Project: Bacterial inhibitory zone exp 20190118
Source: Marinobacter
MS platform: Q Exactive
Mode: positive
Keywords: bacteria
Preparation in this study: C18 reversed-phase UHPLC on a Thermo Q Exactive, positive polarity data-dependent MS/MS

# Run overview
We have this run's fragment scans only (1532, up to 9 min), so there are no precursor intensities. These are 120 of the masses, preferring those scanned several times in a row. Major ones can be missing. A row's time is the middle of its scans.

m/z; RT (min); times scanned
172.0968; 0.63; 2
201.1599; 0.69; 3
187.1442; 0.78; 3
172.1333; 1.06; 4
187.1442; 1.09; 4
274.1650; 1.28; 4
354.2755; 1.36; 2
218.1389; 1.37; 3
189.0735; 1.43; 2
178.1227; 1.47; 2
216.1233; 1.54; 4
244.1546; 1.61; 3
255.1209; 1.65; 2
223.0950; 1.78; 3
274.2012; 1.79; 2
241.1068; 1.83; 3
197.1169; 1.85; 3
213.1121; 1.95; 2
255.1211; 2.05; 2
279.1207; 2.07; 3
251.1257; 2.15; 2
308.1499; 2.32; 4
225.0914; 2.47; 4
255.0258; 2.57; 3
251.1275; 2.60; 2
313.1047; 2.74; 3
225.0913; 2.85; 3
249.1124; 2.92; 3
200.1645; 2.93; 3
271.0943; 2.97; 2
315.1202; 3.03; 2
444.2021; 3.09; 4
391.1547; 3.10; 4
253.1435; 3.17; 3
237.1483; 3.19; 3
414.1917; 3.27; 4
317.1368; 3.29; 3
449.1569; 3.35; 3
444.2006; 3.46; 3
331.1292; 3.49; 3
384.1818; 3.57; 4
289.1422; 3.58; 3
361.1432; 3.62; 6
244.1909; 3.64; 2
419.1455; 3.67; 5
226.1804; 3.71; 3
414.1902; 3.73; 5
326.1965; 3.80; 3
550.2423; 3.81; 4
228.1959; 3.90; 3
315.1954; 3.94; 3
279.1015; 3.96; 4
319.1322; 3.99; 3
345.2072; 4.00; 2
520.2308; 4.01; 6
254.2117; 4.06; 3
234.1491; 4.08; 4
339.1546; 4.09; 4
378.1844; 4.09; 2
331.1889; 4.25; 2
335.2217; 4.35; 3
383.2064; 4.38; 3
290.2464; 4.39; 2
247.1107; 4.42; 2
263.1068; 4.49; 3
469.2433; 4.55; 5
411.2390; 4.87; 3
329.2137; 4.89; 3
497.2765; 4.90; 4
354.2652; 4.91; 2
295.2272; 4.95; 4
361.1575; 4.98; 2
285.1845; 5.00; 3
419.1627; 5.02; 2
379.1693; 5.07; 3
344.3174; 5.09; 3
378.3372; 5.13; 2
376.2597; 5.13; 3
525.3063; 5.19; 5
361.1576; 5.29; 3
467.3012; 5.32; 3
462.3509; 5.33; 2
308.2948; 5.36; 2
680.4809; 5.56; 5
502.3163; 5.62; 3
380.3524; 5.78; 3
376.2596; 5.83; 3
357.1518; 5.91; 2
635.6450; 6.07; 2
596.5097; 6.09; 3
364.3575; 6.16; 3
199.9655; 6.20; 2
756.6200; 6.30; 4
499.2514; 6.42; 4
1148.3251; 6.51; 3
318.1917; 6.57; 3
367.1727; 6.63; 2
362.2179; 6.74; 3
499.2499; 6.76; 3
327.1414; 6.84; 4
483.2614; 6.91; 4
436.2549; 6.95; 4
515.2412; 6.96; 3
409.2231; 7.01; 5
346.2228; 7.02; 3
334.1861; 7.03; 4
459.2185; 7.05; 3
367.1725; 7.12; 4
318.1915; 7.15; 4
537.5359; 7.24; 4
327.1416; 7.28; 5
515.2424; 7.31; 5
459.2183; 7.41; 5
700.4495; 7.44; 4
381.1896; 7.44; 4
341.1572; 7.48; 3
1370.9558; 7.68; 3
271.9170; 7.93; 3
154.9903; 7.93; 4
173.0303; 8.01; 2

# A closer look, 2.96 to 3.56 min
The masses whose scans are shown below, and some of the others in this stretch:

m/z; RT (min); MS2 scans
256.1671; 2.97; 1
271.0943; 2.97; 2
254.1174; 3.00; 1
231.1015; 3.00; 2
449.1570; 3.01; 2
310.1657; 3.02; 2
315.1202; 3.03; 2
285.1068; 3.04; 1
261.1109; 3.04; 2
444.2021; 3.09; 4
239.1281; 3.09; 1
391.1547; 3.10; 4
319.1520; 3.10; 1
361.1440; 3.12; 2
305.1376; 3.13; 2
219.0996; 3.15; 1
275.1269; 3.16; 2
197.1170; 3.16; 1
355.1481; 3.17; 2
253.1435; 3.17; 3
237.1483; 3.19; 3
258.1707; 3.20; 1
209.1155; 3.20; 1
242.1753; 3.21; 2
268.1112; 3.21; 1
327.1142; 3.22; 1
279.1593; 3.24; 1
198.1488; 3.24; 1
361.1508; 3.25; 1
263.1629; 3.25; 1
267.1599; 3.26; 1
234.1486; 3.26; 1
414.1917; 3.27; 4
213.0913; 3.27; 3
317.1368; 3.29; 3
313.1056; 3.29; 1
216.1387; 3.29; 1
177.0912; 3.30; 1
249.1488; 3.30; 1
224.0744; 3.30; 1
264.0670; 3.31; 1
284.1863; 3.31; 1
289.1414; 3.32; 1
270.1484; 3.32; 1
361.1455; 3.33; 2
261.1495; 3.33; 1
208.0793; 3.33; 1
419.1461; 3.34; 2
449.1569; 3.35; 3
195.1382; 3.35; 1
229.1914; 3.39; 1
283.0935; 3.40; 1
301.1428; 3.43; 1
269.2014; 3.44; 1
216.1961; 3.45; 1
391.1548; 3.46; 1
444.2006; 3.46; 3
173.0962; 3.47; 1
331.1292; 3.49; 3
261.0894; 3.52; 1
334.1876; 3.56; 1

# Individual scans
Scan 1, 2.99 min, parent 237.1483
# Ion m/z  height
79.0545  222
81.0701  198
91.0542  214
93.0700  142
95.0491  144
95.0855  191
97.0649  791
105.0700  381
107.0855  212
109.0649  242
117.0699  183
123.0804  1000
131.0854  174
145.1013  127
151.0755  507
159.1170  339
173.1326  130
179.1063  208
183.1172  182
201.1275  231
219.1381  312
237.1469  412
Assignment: Ion formula C14H21O3+; adduct and structure open.
Candidates for C14H20O3 [M+H]+, with the chance of each:
CC(=O)C=C(C)C12OOC(C=C1C)CC2(C)C 10%
other 90%
Peaks:
m/z 79.0545 C6H7+
m/z 81.0701 C6H9+
m/z 91.0542 C7H7+
m/z 93.0700 C7H9+
m/z 95.0491 C6H7O+
m/z 95.0855 C7H11+
m/z 97.0649 C6H9O+
m/z 105.0700 C8H9+
m/z 107.0855 C8H11+
m/z 109.0649 C7H9O+
m/z 117.0699 C9H9+
m/z 123.0804 C8H11O+
m/z 131.0854 C10H11+
m/z 145.1013 C11H13+ loss of C3H8O3
m/z 151.0755 C9H11O2+ loss of C5H10O
m/z 159.1170 C12H15+ loss of C2H6O3
m/z 173.1326 C13H17+ loss of CH2O2 + H2O
m/z 179.1063 C11H15O2+ loss of C3H6O
m/z 183.1172 C14H15+ loss of 3 H2O
m/z 201.1275 C14H17O+ loss of 2 H2O
m/z 219.1381 C14H19O2+ loss of H2O
m/z 237.1469 precursor

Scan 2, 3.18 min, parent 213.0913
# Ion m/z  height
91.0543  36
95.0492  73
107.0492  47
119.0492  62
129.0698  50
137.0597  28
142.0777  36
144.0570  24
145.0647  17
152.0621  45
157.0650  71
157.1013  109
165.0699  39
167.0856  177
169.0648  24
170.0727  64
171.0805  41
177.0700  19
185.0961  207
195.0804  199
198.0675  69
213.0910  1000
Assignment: Ion formula C14H13O2+; adduct and structure open.
Peaks:
m/z 91.0543 C7H7+
m/z 95.0492 C6H7O+
m/z 107.0492 C7H7O+
m/z 119.0492 C8H7O+ loss of C6H6O
m/z 129.0698 C10H9+ loss of C4H4O2
m/z 137.0597 C8H9O2+ loss of C6H4
m/z 145.0647 C10H9O+ loss of C4H4O
m/z 157.0650 C11H9O+ loss of C3H4O
m/z 157.1013 C12H13+ loss of C2O2
m/z 165.0699 C13H9+ loss of CH4O2
m/z 167.0856 C13H11+ loss of CH2O2
m/z 169.0648 C12H9O+ loss of C2H4O
m/z 171.0805 C12H11O+ loss of C2H2O
m/z 177.0700 C14H9+ loss of 2 H2O
m/z 185.0961 C13H13O+ loss of CO
m/z 195.0804 C14H11O+ loss of H2O
m/z 213.0910 precursor

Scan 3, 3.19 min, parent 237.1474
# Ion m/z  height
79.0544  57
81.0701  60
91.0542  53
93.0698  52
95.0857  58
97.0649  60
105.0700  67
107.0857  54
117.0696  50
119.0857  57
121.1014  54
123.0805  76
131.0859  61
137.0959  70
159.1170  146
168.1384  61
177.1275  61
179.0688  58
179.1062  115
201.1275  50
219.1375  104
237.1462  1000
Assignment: Ion formula C14H21O3+; adduct and structure open.
Candidates for C14H20O3 [M+H]+, with the chance of each:
CC(=O)C=C(C)C12OOC(C=C1C)CC2(C)C 10%
other 90%
Peaks:
m/z 79.0544 C6H7+
m/z 81.0701 C6H9+
m/z 91.0542 C7H7+
m/z 93.0698 C7H9+
m/z 95.0857 C7H11+
m/z 97.0649 C6H9O+
m/z 105.0700 C8H9+
m/z 107.0857 C8H11+
m/z 117.0696 C9H9+
m/z 119.0857 C9H11+
m/z 121.1014 C9H13+
m/z 123.0805 C8H11O+
m/z 131.0859 C10H11+
m/z 137.0959 C9H13O+
m/z 159.1170 C12H15+ loss of C2H6O3
m/z 177.1275 C12H17O+ loss of C2H4O2
m/z 179.0688 C10H11O3+ loss of C4H10
m/z 179.1062 C11H15O2+ loss of C3H6O
m/z 201.1275 C14H17O+ loss of 2 H2O
m/z 219.1375 C14H19O2+ loss of H2O
m/z 237.1462 precursor

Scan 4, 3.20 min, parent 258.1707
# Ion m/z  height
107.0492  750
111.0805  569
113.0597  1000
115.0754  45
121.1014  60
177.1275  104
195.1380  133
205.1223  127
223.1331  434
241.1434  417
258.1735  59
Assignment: Likely formula C13H20O4 ([M+NH4]+, ion C13H24NO4+).
Peaks:
m/z 107.0492 C7H7O+
m/z 111.0805 C7H11O+
m/z 113.0597 C6H9O2+
m/z 115.0754 C6H11O2+
m/z 121.1014 C9H13+
m/z 177.1275 C12H17O+
m/z 195.1380 C12H19O2+ loss of CH5NO2
m/z 205.1223 C13H17O2+ loss of 2 H2O + NH3
m/z 223.1331 C13H19O3+ loss of H2O + NH3
m/z 241.1434 C13H21O4+ loss of NH3

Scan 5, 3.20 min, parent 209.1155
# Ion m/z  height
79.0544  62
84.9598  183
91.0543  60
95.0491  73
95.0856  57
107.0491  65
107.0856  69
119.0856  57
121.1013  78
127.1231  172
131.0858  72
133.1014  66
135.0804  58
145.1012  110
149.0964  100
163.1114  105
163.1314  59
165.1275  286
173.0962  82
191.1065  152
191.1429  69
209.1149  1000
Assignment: Ion formula C12H17O3+; adduct and structure open. A better scan would help confirm this.
Peaks:
m/z 79.0544 C6H7+
m/z 91.0543 C7H7+
m/z 95.0491 C6H7O+
m/z 95.0856 C7H11+
m/z 107.0491 C7H7O+
m/z 107.0856 C8H11+
m/z 119.0856 C9H11+ loss of C3H6O3
m/z 121.1013 C9H13+ loss of C3H4O3
m/z 131.0858 C10H11+ loss of C2H6O3
m/z 133.1014 C10H13+ loss of C2H4O3
m/z 135.0804 C9H11O+ loss of C3H6O2
m/z 145.1012 C11H13+ loss of CH2O2 + H2O
m/z 149.0964 C10H13O+ loss of C2H4O2
m/z 163.1114 C11H15O+ loss of CH2O2
m/z 165.1275 C11H17O+ loss of CO2
m/z 173.0962 C12H13O+ loss of 2 H2O
m/z 191.1065 C12H15O2+ loss of H2O
m/z 209.1149 precursor

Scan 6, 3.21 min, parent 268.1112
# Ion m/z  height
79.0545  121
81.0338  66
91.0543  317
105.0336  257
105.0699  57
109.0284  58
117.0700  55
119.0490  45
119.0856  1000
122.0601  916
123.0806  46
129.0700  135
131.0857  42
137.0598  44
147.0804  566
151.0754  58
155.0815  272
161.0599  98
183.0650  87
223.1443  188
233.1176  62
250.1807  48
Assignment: Low-mass fragments fit 129.0700 C10H9+, 119.0856 C9H11+, 117.0700 C9H9+, 91.0543 C7H7+, 79.0545 C6H7+. Often a marker: 91.0543 (benzyl or tropylium); isomers are possible. Ranked ion formulas (unconfirmed): C12H18N3O2S+, score 0.20. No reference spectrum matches.

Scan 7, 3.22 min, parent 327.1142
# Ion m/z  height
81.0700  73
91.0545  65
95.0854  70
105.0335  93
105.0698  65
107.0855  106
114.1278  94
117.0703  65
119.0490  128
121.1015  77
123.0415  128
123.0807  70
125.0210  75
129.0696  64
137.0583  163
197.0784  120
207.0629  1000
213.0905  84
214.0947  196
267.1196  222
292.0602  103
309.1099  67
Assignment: Low-mass fragments fit 121.1015 C9H13+, 117.0703 C9H9+, 114.1278 C7H16N+, 91.0545 C7H7+, 81.0700 C6H9+. No confident formula. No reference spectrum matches.

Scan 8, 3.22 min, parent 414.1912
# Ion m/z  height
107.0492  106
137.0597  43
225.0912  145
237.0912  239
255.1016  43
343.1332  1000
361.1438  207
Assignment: Tentatively OCc1cc(CO)c(O)c(Cc2cc(Cc3cccc(CO)c3O)ccc2O)c1 or a related isomer (C23H24O6, [M+NH4]+).
Peaks:
m/z 107.0492 C7H7O+
m/z 137.0597 C8H9O2+
m/z 225.0912 C15H13O2+
m/z 237.0912 C16H13O2+
m/z 255.1016 C16H15O3+
m/z 343.1332 C23H19O3+
m/z 361.1438 C23H21O4+ loss of 2 H2O + NH3

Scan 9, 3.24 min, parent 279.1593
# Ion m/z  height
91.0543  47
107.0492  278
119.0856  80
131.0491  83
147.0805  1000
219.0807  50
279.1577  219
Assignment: Ion formula C16H23O4+; adduct and structure open.
Peaks:
m/z 91.0543 C7H7+
m/z 107.0492 C7H7O+
m/z 119.0856 C9H11+
m/z 131.0491 C9H7O+
m/z 147.0805 C10H11O+
m/z 279.1577 precursor

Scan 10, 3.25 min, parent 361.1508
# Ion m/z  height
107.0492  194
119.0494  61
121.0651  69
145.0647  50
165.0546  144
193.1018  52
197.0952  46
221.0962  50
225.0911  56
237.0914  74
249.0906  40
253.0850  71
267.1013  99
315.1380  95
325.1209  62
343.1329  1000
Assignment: Probably not a sample metabolite as such: calcium adduct ion, CaC15H29O7+.

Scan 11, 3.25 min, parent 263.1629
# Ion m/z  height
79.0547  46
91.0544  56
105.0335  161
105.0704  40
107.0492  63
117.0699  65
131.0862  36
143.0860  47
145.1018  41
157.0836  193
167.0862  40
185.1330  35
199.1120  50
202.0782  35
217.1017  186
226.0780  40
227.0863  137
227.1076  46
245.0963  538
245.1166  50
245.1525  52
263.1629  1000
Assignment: Low-mass fragments fit 145.1018 C11H13+, 143.0860 C11H11+, 131.0862 C10H11+, 105.0704 C8H9+, 91.0544 C7H7+, 79.0547 C6H7+. No confident formula. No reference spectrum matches.

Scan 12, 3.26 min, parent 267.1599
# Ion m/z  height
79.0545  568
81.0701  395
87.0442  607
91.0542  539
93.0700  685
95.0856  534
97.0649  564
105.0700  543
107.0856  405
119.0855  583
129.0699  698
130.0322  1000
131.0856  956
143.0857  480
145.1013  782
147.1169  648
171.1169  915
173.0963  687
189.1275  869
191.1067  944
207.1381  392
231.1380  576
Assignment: Ion formula probably C15H23O4+.
Peaks:
m/z 79.0545 C6H7+
m/z 81.0701 C6H9+
m/z 87.0442 C4H7O2+
m/z 91.0542 C7H7+
m/z 93.0700 C7H9+
m/z 95.0856 C7H11+
m/z 97.0649 C6H9O+
m/z 105.0700 C8H9+
m/z 107.0856 C8H11+
m/z 119.0855 C9H11+
m/z 129.0699 C10H9+
m/z 131.0856 C10H11+
m/z 143.0857 C11H11+
m/z 145.1013 C11H13+
m/z 147.1169 C11H15+
m/z 171.1169 C13H15+
m/z 173.0963 C12H13O+
m/z 189.1275 C13H17O+ loss of C2H6O3
m/z 191.1067 C12H15O2+ loss of C3H8O2
m/z 207.1381 C13H19O2+ loss of C2H4O2
m/z 231.1380 C15H19O2+ loss of 2 H2O

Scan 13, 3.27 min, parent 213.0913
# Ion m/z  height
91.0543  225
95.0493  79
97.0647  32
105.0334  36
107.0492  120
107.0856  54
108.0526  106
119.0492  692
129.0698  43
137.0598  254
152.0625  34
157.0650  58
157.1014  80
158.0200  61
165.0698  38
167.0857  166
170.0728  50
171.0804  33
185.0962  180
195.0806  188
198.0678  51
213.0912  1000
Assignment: Ion formula C14H13O2+; adduct and structure open.
Peaks:
m/z 91.0543 C7H7+
m/z 95.0493 C6H7O+
m/z 97.0647 C6H9O+
m/z 105.0334 C7H5O+
m/z 107.0492 C7H7O+
m/z 119.0492 C8H7O+ loss of C6H6O
m/z 129.0698 C10H9+ loss of C4H4O2
m/z 137.0598 C8H9O2+ loss of C6H4
m/z 157.0650 C11H9O+ loss of C3H4O
m/z 157.1014 C12H13+ loss of C2O2
m/z 165.0698 C13H9+ loss of CH4O2
m/z 167.0857 C13H11+ loss of CH2O2
m/z 171.0804 C12H11O+ loss of C2H2O
m/z 185.0962 C13H13O+ loss of CO
m/z 195.0806 C14H11O+ loss of H2O
m/z 213.0912 precursor

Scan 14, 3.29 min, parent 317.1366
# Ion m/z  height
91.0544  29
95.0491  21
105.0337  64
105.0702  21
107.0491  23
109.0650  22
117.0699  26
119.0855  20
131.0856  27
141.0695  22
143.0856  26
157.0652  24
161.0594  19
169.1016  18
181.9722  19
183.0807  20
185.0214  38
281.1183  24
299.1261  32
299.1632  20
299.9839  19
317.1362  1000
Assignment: Ion formula C16H22NaO5+; adduct and structure open. This ion alone may not settle the call.
Peaks:
m/z 91.0544 C7H7+
m/z 95.0491 C6H7O+
m/z 105.0337 C7H5O+
m/z 105.0702 C8H9+
m/z 107.0491 C7H7O+
m/z 109.0650 C7H9O+
m/z 117.0699 C9H9+
m/z 119.0855 C9H11+
m/z 131.0856 C10H11+
m/z 141.0695 C11H9+
m/z 143.0856 C11H11+
m/z 157.0652 C11H9O+
m/z 161.0594 C10H9O2+
m/z 169.1016 C13H13+
m/z 183.0807 C13H11O+
m/z 185.0214 C9H6NaO3+
m/z 299.1261 C16H20NaO4+ loss of H2O
m/z 317.1362 precursor

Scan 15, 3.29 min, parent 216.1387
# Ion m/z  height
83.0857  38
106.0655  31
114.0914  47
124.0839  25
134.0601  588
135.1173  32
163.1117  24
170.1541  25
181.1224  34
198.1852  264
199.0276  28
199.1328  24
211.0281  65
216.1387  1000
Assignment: Likely formula C14H17NO ([M+H]+, ion C14H18NO+).
Candidates for C14H17NO [M+H]+, with the chance of each:
3-cyclohexyl-1H-indol-5-ol, Oc1ccc2[nH]cc(C3CCCCC3)c2c1 8%
6-cyclohexyl-1,3-dihydroindol-2-one, O=C1Cc2ccc(C3CCCCC3)cc2N1 4%
other 88%
Peaks:
m/z 83.0857 C6H11+
m/z 106.0655 C7H8N+
m/z 114.0914 C6H12NO+
m/z 134.0601 C8H8NO+ loss of C6H10
m/z 135.1173 C10H15+ loss of C4H3NO
m/z 163.1117 C11H15O+ loss of C3H3N
m/z 216.1387 precursor

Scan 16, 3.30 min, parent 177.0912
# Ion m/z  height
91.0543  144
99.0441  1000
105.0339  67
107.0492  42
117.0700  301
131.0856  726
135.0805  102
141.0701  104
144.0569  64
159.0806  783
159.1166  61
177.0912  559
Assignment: Ion formula C11H13O2+; adduct and structure open.
Peaks:
m/z 91.0543 C7H7+ loss of C4H6O2
m/z 99.0441 C5H7O2+ loss of C6H6
m/z 105.0339 C7H5O+ loss of C4H8O
m/z 107.0492 C7H7O+ loss of C4H6O
m/z 117.0700 C9H9+ loss of C2H4O2
m/z 131.0856 C10H11+ loss of CH2O2
m/z 135.0805 C9H11O+ loss of C2H2O
m/z 141.0701 C11H9+ loss of 2 H2O
m/z 159.0806 C11H11O+ loss of H2O
m/z 177.0912 precursor

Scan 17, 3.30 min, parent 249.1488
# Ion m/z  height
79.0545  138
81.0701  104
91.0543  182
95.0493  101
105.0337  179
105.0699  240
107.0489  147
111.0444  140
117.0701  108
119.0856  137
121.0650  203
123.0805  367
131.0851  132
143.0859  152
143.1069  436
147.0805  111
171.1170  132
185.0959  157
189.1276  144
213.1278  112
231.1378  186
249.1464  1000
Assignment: Ion formula C15H21O3+; adduct and structure open.
Peaks:
m/z 79.0545 C6H7+
m/z 81.0701 C6H9+
m/z 91.0543 C7H7+
m/z 95.0493 C6H7O+
m/z 105.0337 C7H5O+
m/z 105.0699 C8H9+
m/z 107.0489 C7H7O+
m/z 111.0444 C6H7O2+
m/z 117.0701 C9H9+
m/z 119.0856 C9H11+
m/z 121.0650 C8H9O+
m/z 123.0805 C8H11O+
m/z 131.0851 C10H11+
m/z 143.0859 C11H11+
m/z 143.1069 C8H15O2+
m/z 147.0805 C10H11O+
m/z 171.1170 C13H15+ loss of C2H6O3
m/z 185.0959 C13H13O+
m/z 189.1276 C13H17O+ loss of C2H4O2
m/z 213.1278 C15H17O+ loss of 2 H2O
m/z 231.1378 C15H19O2+ loss of H2O
m/z 249.1464 precursor

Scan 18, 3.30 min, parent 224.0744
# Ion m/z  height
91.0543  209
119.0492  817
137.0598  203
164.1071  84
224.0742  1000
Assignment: Ion formula probably C11H14NO2S+.
Peaks:
m/z 91.0543 C7H7+
m/z 119.0492 C8H7O+
m/z 137.0598 C8H9O2+ loss of C3H5NS
m/z 164.1071 C10H14NO+ loss of COS
m/z 224.0742 precursor

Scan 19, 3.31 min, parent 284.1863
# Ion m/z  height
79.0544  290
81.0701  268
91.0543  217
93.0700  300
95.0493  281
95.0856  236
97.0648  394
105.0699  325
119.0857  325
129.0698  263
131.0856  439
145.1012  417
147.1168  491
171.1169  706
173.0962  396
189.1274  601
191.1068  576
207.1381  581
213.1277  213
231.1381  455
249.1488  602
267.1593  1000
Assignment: Likely formula C15H22O4 ([M+NH4]+, ion C15H26NO4+).
Peaks:
m/z 79.0544 C6H7+
m/z 81.0701 C6H9+
m/z 91.0543 C7H7+
m/z 93.0700 C7H9+
m/z 95.0493 C6H7O+
m/z 95.0856 C7H11+
m/z 97.0648 C6H9O+
m/z 105.0699 C8H9+
m/z 119.0857 C9H11+
m/z 129.0698 C10H9+
m/z 131.0856 C10H11+
m/z 145.1012 C11H13+
m/z 147.1168 C11H15+
m/z 171.1169 C13H15+
m/z 173.0962 C12H13O+
m/z 189.1274 C13H17O+
m/z 191.1068 C12H15O2+
m/z 207.1381 C13H19O2+ loss of C2H7NO2
m/z 213.1277 C15H17O+
m/z 231.1381 C15H19O2+ loss of 2 H2O + NH3
m/z 249.1488 C15H21O3+ loss of H2O + NH3
m/z 267.1593 C15H23O4+ loss of NH3

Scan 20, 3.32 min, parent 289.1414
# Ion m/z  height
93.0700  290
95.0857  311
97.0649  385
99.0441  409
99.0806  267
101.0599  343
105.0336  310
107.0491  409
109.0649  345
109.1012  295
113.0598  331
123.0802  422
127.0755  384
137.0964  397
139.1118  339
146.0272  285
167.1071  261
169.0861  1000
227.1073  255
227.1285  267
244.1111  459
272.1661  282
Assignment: Elutes with scan 19, and the two masses fit one molecule, C15H22O4, as [M+NH4]+ there and [M+Na]+ here. So this ion is probably C15H22NaO4+.
Peaks:
m/z 93.0700 C7H9+
m/z 95.0857 C7H11+
m/z 97.0649 C6H9O+
m/z 99.0441 C5H7O2+
m/z 99.0806 C6H11O+
m/z 101.0599 C5H9O2+
m/z 105.0336 C7H5O+
m/z 107.0491 C7H7O+
m/z 109.0649 C7H9O+
m/z 109.1012 C8H13+
m/z 113.0598 C6H9O2+
m/z 123.0802 C8H11O+
m/z 127.0755 C7H11O2+
m/z 137.0964 C9H13O+
m/z 139.1118 C9H15O+
m/z 167.1071 C10H15O2+
m/z 169.0861 C9H13O3+
m/z 227.1285 C12H19O4+ loss of C3H3Na

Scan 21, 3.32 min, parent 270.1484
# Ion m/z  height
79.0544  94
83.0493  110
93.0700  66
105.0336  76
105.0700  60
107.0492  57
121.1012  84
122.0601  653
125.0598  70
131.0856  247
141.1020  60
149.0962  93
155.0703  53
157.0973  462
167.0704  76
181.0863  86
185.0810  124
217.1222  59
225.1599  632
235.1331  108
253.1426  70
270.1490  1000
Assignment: Low-mass fragments fit 131.0856 C10H11+, 105.0700 C8H9+, 93.0700 C7H9+, 79.0544 C6H7+. No confident formula. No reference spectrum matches.

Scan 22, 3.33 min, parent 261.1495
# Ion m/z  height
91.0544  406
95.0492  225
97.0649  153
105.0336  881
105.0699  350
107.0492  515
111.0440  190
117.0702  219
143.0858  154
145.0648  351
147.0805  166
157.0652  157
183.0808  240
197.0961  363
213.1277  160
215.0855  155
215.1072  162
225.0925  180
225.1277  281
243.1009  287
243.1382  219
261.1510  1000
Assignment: Ion formula C16H21O3+; adduct and structure open.
Peaks:
m/z 91.0544 C7H7+
m/z 95.0492 C6H7O+
m/z 97.0649 C6H9O+
m/z 105.0336 C7H5O+
m/z 105.0699 C8H9+
m/z 107.0492 C7H7O+
m/z 111.0440 C6H7O2+
m/z 117.0702 C9H9+
m/z 143.0858 C11H11+
m/z 145.0648 C10H9O+
m/z 147.0805 C10H11O+
m/z 157.0652 C11H9O+
m/z 183.0808 C13H11O+
m/z 197.0961 C14H13O+
m/z 213.1277 C15H17O+ loss of CH4O2
m/z 215.1072 C14H15O2+ loss of C2H6O
m/z 225.1277 C16H17O+ loss of 2 H2O
m/z 243.1382 C16H19O2+ loss of H2O
m/z 261.1510 precursor

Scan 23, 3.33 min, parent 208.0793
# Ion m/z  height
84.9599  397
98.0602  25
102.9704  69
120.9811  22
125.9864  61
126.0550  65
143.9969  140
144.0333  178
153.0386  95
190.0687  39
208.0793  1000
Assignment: Ion formula probably C11H14NOS+. This ion alone may not settle the call.

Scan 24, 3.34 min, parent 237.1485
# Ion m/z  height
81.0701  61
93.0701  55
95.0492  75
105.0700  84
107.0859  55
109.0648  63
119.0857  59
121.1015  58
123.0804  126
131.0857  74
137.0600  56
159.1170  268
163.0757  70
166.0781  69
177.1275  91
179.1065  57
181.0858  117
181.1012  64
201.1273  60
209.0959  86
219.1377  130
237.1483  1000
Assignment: Ion formula C14H21O3+; adduct and structure open.
Peaks:
m/z 81.0701 C6H9+
m/z 93.0701 C7H9+
m/z 95.0492 C6H7O+
m/z 105.0700 C8H9+
m/z 107.0859 C8H11+
m/z 109.0648 C7H9O+
m/z 119.0857 C9H11+
m/z 121.1015 C9H13+
m/z 123.0804 C8H11O+
m/z 131.0857 C10H11+
m/z 137.0600 C8H9O2+
m/z 159.1170 C12H15+ loss of C2H6O3
m/z 163.0757 C10H11O2+ loss of C4H10O
m/z 177.1275 C12H17O+ loss of C2H4O2
m/z 179.1065 C11H15O2+ loss of C3H6O
m/z 181.0858 C10H13O3+ loss of C4H8
m/z 201.1273 C14H17O+ loss of 2 H2O
m/z 219.1377 C14H19O2+ loss of H2O
m/z 237.1483 precursor

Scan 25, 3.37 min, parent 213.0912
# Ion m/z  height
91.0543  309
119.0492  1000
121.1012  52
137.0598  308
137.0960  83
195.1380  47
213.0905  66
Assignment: Ion formula C14H13O2+; adduct and structure open.
Candidates, with the chance of each:
stilbene-4,4'-diol, Oc1ccc(C=Cc2ccc(O)cc2)cc1 as [M+H]+ 6%
OCc1ccc(O)c(Cc2ccc(O)cc2)c1 as [M+H-H2O]+ 5%
other 89%
Peaks:
m/z 91.0543 C7H7+
m/z 119.0492 C8H7O+ loss of C6H6O
m/z 137.0598 C8H9O2+ loss of C6H4
m/z 213.0905 precursor

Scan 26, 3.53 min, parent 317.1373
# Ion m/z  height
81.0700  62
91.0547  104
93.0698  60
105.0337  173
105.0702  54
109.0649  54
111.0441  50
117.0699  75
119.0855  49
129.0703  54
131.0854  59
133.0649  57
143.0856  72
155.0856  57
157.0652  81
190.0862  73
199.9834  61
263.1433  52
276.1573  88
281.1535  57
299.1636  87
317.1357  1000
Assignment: Ion formula probably C16H22NaO5+. This ion alone may not settle the call.
Peaks:
m/z 81.0700 C6H9+
m/z 91.0547 C7H7+
m/z 93.0698 C7H9+
m/z 105.0337 C7H5O+
m/z 105.0702 C8H9+
m/z 109.0649 C7H9O+
m/z 111.0441 C6H7O2+
m/z 117.0699 C9H9+
m/z 119.0855 C9H11+
m/z 129.0703 C10H9+
m/z 131.0854 C10H11+
m/z 133.0649 C9H9O+
m/z 143.0856 C11H11+
m/z 155.0856 C12H11+
m/z 157.0652 C11H9O+
m/z 317.1357 precursor

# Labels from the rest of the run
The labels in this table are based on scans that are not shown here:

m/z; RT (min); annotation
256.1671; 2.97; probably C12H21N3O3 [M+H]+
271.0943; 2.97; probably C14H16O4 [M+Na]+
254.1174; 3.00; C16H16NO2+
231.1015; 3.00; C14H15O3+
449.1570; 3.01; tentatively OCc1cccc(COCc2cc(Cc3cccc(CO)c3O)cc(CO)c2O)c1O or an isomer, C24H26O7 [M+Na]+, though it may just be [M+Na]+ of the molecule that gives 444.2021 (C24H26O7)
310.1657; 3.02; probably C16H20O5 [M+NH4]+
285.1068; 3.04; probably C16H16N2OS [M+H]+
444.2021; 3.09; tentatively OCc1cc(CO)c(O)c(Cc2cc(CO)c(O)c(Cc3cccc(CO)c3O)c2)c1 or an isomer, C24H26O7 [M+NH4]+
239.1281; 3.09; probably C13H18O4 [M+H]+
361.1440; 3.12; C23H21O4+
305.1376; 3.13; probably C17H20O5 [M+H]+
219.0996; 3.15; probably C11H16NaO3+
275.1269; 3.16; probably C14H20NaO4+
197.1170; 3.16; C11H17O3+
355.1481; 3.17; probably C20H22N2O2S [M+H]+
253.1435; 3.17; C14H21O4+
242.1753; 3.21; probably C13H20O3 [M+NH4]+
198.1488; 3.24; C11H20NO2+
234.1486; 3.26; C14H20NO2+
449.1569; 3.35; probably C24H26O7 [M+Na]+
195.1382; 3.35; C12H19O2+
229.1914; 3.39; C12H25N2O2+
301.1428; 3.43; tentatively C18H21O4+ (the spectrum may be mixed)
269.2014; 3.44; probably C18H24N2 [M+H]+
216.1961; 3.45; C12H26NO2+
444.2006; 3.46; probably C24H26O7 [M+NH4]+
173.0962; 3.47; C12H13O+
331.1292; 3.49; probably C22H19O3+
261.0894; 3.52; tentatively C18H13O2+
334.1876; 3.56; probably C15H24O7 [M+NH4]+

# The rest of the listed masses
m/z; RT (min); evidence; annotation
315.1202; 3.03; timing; probably [M+Na]+ of the molecule that gives 310.1657 (C16H20O5)
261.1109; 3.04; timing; probably [M+Na]+ of the molecule that gives 239.1281 (C13H18O4)
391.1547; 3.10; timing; probably [M+H-2H2O]+ of the molecule that gives 444.2021 (C24H26O7)
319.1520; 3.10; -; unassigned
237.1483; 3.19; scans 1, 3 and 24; C14H21O3+
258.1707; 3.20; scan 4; probably C13H20O4 [M+NH4]+
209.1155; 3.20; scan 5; probably C12H17O3+
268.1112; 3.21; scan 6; unassigned
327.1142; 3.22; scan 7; unassigned
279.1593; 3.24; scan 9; C16H23O4+
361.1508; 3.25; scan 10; probably a calcium adduct ion
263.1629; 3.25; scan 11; unassigned
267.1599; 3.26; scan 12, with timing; probably [M+H]+ of the molecule that gives 284.1863 (C15H22O4)
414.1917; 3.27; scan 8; tentatively OCc1cc(CO)c(O)c(Cc2cc(Cc3cccc(CO)c3O)ccc2O)c1 or an isomer, C23H24O6 [M+NH4]+
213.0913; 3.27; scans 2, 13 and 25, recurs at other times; C14H13O2+ (perhaps background, or a peak's tail)
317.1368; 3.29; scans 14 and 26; probably C16H22NaO5+
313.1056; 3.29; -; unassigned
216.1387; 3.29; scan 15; probably C14H17NO [M+H]+
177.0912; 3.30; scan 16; C11H13O2+
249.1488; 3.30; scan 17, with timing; probably [M+H-H2O]+ of the molecule that gives 284.1863 (C15H22O4)
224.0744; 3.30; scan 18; tentatively C11H14NO2S+
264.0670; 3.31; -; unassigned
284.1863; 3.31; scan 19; probably C15H22O4 [M+NH4]+
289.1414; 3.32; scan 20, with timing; probably [M+Na]+ of the molecule that gives 284.1863 (C15H22O4)
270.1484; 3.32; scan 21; unassigned
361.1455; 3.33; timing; probably [M+H-2H2O]+ of the molecule that gives 414.1917 (C23H24O6)
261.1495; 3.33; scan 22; C16H21O3+
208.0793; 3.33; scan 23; tentatively C11H14NOS+
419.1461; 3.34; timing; probably [M+Na]+ of the molecule that gives 414.1917 (C23H24O6)
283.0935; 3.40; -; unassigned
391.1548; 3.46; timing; probably [M+H-2H2O]+ of the molecule that gives 444.2006 (C24H26O7)

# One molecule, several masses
- At 3.02 min, 2 masses probably come from one molecule, C16H20O5: 310.1657 [M+NH4]+ and 315.1202 [M+Na]+.
- At 3.09 min, 2 masses probably come from one molecule, tentatively OCc1cc(CO)c(O)c(Cc2cc(CO)c(O)c(Cc3cccc(CO)c3O)c2)c1 or an isomer (C24H26O7): 444.2021 [M+NH4]+ and 391.1547 [M+H-2H2O]+.
- At 3.09 min, 2 masses probably come from one molecule, C13H18O4: 239.1281 [M+H]+ and 261.1109 [M+Na]+.
- At 3.27 min, 3 masses probably come from one molecule, tentatively OCc1cc(CO)c(O)c(Cc2cc(Cc3cccc(CO)c3O)ccc2O)c1 or an isomer (C23H24O6): 414.1917 [M+NH4]+, 419.1461 [M+Na]+ and 361.1455 [M+H-2H2O]+.
- At 3.31 min, 4 masses probably come from one molecule, C15H22O4: 284.1863 [M+NH4]+, 267.1599 [M+H]+, 289.1414 [M+Na]+ and 249.1488 [M+H-H2O]+.
- At 3.46 min, 2 masses probably come from one molecule, C24H26O7: 444.2006 [M+NH4]+ and 391.1548 [M+H-2H2O]+.